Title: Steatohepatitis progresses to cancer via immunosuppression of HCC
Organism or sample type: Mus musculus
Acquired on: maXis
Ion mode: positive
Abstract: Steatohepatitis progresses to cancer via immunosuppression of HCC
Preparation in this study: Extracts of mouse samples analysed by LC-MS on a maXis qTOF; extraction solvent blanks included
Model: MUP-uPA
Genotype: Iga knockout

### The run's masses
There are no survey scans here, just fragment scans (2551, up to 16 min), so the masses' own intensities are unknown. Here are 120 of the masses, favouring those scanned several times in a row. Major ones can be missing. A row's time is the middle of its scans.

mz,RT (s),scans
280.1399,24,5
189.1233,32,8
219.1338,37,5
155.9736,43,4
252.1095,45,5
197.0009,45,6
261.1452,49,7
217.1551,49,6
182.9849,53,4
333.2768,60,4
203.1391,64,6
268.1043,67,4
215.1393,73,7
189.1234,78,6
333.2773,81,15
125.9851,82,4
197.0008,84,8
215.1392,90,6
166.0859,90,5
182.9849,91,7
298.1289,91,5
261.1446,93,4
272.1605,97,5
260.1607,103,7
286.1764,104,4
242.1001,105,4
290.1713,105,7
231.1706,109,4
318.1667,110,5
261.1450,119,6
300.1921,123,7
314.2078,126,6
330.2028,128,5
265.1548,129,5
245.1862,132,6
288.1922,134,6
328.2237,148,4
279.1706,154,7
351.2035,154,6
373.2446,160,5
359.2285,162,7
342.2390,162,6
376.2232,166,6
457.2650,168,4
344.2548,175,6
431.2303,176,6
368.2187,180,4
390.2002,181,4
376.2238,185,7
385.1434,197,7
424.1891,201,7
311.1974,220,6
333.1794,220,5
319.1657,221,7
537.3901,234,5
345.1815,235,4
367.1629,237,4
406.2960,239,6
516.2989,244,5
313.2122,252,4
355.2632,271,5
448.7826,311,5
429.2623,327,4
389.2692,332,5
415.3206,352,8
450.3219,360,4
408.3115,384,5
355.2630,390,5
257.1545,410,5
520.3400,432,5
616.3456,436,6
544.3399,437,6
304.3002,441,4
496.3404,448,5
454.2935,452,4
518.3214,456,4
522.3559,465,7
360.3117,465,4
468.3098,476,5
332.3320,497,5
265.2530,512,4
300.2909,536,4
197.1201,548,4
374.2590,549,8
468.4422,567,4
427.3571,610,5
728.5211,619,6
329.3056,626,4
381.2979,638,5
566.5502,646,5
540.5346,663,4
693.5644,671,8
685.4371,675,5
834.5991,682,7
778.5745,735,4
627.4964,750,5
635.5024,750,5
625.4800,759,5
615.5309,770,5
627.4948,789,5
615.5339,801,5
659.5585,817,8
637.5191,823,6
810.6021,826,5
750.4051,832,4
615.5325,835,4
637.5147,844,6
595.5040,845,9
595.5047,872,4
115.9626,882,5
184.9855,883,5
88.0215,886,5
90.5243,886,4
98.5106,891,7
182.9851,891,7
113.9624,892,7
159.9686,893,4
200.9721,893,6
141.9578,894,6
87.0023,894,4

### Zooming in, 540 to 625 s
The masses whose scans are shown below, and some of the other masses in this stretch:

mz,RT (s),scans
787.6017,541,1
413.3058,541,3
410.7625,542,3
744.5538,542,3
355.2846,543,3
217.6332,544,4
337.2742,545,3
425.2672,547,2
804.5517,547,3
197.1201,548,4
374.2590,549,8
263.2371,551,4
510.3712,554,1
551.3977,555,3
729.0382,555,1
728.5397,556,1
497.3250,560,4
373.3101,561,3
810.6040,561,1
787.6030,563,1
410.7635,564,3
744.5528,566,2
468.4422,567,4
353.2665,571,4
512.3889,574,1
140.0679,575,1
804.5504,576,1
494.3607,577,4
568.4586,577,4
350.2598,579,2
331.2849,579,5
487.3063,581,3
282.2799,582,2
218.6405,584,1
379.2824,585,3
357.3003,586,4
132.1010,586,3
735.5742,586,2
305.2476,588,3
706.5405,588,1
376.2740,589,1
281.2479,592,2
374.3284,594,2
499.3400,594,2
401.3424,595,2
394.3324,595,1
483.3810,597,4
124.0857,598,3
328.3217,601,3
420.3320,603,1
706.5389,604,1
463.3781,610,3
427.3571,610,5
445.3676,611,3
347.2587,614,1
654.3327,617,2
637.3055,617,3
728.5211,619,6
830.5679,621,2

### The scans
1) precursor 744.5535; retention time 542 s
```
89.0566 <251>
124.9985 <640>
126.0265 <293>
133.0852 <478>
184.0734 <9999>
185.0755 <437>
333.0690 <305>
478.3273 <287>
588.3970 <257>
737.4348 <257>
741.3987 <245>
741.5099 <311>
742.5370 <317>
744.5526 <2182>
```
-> Composition C41H79NO8P+; not identified further.
Assigned peaks: 124.9985 C2H6O4P+ | 184.0734 C5H15NO4P+ | 744.5526 C41H79NO8P+ (precursor)

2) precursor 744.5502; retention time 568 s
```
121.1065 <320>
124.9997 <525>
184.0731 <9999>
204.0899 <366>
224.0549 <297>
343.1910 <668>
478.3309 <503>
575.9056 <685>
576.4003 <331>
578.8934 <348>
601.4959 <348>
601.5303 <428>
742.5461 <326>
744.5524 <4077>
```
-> Best ion formula, uncertain: C41H79NO8P+.
Assigned peaks: 124.9997 C2H6O4P+ | 184.0731 C5H15NO4P+ | 601.5303 C36H74O4P+ | 744.5524 C41H79NO8P+ (precursor)

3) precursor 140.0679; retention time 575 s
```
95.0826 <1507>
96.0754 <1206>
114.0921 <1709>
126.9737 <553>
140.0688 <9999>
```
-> Best ion formula, uncertain: C5H11NNaO2+. This ion alone may not settle the call.

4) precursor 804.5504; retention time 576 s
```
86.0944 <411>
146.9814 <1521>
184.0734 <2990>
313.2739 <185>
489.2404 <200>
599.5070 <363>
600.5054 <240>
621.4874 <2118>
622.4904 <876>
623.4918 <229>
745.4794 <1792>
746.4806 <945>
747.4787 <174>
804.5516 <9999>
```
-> Composition C44H80NNaO8P+; not identified further. Likely class: Glycerophospholipids.
Assigned peaks: 146.9814 C2H5NaO4P+ | 313.2739 C19H37O3+ | 600.5054 C33H72NNaO4P+ | 621.4874 C41H65O4+ | 746.4806 C41H72NaO8P+• | 804.5516 C44H80NNaO8P+ (precursor)

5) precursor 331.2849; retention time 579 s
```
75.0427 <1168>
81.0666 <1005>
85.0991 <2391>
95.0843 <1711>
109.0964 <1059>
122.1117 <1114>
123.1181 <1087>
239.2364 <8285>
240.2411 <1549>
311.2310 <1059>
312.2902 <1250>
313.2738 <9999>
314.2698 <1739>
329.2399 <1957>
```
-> Tentatively the lipid MG 16:0 (C19H38O4, [M+H]+). This scan alone may not settle the call.
Assigned peaks: 95.0843 C7H11+ | 239.2364 C16H31O+ (loss of C3H8O3) | 313.2738 C19H37O3+ (loss of H2O)

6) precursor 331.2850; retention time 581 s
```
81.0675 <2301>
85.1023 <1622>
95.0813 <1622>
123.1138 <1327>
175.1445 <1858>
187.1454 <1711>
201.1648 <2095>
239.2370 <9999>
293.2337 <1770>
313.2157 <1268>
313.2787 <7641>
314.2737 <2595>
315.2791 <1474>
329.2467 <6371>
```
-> Composition C19H39O4+; not identified further. Much of the strong signal is not assigned to this ion.

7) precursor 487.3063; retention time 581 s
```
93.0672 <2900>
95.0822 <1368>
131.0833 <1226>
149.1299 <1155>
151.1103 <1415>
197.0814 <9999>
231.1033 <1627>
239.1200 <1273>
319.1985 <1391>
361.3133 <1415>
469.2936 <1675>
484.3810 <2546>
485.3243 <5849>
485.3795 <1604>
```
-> Composition C29H43O6+; not identified further. This scan alone may not settle the call.

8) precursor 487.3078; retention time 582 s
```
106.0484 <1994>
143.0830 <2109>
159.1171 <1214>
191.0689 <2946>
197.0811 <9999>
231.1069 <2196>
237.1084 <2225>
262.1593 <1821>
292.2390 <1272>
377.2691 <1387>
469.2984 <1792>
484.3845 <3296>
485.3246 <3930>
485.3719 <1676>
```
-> Best ion formula, uncertain: C29H43O6+. This scan alone may not settle the call.

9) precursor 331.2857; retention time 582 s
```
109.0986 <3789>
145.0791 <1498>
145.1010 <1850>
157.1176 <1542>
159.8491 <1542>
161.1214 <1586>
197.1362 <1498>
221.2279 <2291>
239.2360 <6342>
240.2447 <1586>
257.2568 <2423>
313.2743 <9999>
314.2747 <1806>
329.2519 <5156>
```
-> Composition C19H39O4+; not identified further. This scan alone may not settle the call. Much of the strong signal is not assigned to this ion.

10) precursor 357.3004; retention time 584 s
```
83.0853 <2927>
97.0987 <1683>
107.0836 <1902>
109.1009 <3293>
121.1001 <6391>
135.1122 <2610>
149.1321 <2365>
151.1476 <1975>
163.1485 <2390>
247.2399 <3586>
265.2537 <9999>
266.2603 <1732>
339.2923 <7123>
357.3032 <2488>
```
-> Composition C21H41O4+; not identified further. This scan alone may not settle the call.

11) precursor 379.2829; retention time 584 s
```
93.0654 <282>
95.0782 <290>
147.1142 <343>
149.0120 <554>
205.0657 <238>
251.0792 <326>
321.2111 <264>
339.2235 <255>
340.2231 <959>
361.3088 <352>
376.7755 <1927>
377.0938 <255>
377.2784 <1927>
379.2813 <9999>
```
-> Best ion formula, uncertain: C21H40NaO4+. This ion alone may not settle the call.

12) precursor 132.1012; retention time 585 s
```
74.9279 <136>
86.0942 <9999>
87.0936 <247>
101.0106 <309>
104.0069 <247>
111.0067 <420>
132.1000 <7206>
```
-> Best ion formula, uncertain: C6H14NO2+. This scan alone may not settle the call.

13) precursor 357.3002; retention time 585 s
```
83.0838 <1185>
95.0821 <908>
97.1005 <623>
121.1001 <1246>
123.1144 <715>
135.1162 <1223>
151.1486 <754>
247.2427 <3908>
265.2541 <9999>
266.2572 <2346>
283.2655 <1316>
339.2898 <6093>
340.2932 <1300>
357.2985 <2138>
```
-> Composition C21H41O4+; not identified further. This scan alone may not settle the call.

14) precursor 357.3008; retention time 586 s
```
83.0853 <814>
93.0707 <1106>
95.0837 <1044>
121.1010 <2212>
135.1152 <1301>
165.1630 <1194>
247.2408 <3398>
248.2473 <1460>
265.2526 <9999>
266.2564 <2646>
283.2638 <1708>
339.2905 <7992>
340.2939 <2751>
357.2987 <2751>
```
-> Composition C21H41O4+; not identified further. This scan alone may not settle the call.

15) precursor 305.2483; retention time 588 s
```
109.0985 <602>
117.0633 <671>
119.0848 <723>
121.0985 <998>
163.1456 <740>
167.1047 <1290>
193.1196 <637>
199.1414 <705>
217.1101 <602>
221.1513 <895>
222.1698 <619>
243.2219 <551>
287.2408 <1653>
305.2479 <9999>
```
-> Composition C20H33O2+; not identified further.

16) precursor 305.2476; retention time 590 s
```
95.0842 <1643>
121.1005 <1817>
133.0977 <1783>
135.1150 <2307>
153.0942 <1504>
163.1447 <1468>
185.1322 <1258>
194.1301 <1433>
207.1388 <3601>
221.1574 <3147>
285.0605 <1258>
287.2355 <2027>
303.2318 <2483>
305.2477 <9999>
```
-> Composition C20H33O2+; not identified further.

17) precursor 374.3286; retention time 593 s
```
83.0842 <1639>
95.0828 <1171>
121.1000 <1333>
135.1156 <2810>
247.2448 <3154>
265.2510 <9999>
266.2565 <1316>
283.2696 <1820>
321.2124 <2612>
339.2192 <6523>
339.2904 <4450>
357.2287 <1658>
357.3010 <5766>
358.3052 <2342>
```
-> Best ion formula, uncertain: C21H44NO4+. This scan alone may not settle the call.

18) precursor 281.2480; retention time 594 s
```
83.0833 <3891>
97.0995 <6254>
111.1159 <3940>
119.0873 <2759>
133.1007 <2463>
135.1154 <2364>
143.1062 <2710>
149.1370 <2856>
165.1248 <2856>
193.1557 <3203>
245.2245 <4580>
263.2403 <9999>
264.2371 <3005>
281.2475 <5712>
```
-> Composition C18H33O2+; not identified further. Much of the strong signal is not assigned to this ion.

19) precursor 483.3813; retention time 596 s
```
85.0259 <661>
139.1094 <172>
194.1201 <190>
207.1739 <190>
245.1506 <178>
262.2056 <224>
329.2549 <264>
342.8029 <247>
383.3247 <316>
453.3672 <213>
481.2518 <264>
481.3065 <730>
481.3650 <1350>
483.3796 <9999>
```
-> Best ion formula, uncertain: C30H52NaO3+. This scan alone may not settle the call.

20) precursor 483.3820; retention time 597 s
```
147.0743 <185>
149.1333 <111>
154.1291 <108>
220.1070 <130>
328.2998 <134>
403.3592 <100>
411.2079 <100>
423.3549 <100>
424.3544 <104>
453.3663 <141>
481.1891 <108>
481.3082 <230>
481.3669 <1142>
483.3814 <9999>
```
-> Best ion formula, uncertain: C30H52NaO3+. This scan alone may not settle the call.

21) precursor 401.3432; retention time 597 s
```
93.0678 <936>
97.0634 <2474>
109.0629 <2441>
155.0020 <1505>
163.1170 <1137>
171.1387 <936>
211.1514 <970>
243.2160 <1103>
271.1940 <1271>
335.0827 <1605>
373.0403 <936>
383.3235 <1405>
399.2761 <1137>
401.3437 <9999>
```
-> No annotation.

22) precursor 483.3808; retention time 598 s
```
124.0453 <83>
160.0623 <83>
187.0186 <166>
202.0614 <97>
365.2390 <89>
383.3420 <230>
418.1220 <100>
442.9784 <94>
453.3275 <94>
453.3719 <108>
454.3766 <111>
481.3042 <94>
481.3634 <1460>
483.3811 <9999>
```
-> Best ion formula, uncertain: C30H52NaO3+.

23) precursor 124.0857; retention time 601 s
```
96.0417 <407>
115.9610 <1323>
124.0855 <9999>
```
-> Likely inorganic or metal-containing ion. This scan alone may not settle the call.

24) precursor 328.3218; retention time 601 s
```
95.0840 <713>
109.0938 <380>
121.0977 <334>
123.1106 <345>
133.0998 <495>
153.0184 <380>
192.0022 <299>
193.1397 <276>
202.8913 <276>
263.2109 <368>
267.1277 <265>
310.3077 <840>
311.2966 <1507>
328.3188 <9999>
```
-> Best ion formula, uncertain: C20H42NO2+.

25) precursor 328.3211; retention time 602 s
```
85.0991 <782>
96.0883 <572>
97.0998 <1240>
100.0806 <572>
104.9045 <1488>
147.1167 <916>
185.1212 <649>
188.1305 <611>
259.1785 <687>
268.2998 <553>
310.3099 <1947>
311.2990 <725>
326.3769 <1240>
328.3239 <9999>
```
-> Precursor loses H2O to 310.3099, C2H4O2 to 268.2998.

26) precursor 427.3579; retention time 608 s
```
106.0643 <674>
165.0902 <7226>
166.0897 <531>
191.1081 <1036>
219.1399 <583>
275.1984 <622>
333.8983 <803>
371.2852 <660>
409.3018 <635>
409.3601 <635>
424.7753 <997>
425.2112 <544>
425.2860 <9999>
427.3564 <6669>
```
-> Composition C29H47O2+; not identified further. This scan alone may not settle the call.

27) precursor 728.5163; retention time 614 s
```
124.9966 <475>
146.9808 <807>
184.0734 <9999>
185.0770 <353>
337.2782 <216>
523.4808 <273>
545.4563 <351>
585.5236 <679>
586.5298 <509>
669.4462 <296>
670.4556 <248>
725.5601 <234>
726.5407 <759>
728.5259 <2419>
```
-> Best ion formula, uncertain: C38H76NNaO8P+. This scan alone may not settle the call.
Assigned peaks: 146.9808 C2H5NaO4P+ | 586.5298 C35H73NO3P+ | 728.5259 C38H76NNaO8P+ (precursor)

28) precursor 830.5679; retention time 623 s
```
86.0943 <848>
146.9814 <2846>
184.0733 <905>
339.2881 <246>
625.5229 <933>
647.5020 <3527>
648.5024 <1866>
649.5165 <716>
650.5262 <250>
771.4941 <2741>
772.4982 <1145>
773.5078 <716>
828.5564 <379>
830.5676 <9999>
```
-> [M+Na]+ of PC 38:5, C46H82NO8P.
Assigned peaks: 146.9814 C2H5NaO4P+ | 339.2881 C21H39O3+ | 771.4941 C43H73NaO8P+ (loss of C3H9N) | 773.5078 C43H75NaO8P+ (loss of C3H7N) | 830.5676 C46H82NNaO8P+ (precursor)

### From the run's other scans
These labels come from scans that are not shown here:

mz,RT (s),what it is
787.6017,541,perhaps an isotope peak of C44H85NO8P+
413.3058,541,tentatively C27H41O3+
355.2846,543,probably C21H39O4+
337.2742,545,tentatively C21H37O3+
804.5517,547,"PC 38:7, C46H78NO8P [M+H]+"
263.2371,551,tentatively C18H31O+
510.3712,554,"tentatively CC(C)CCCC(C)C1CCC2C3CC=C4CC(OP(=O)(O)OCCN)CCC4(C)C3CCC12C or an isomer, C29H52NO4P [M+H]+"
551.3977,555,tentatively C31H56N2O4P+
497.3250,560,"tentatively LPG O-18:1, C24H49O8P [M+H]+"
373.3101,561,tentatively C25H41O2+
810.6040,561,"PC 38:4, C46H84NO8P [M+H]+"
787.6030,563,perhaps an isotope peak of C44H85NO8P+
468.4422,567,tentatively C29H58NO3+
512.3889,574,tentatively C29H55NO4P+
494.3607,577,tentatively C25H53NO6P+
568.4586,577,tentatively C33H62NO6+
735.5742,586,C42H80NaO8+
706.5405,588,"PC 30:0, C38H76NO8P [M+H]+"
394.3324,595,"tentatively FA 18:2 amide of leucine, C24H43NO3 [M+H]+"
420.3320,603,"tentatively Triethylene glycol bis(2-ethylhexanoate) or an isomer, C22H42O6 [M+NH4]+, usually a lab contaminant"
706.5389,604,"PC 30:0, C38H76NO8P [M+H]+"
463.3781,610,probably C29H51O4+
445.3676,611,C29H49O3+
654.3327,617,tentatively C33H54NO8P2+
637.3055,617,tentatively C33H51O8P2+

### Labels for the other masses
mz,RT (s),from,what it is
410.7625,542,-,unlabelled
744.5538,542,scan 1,C41H79NO8P+
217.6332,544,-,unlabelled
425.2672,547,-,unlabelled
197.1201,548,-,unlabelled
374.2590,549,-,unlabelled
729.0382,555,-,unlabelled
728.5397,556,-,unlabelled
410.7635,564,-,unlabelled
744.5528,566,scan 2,tentatively C41H79NO8P+
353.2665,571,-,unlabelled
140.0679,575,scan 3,tentatively C5H11NNaO2+
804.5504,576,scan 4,C44H80NNaO8P+
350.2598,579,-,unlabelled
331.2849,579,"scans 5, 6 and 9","tentatively MG 16:0, C19H38O4 [M+H]+"
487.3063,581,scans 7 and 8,probably C29H43O6+
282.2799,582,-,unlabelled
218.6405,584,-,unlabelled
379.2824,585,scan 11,tentatively C21H40NaO4+
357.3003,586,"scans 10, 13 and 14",probably C21H41O4+
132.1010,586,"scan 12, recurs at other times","tentatively C6H14NO2+ (perhaps background, or a peak's tail)"
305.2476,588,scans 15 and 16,probably C20H33O2+
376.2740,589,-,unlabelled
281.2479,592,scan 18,probably C18H33O2+ (the spectrum may be mixed)
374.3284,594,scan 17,tentatively C21H44NO4+
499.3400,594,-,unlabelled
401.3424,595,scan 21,unlabelled
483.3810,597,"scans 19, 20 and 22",tentatively C30H52NaO3+
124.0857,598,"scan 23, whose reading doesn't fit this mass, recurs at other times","unlabelled (perhaps background, or a peak's tail)"
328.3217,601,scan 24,tentatively C20H42NO2+
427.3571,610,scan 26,probably C29H47O2+
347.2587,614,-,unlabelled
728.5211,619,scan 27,tentatively C38H76NNaO8P+
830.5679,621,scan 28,"PC 38:5, C46H82NO8P [M+Na]+"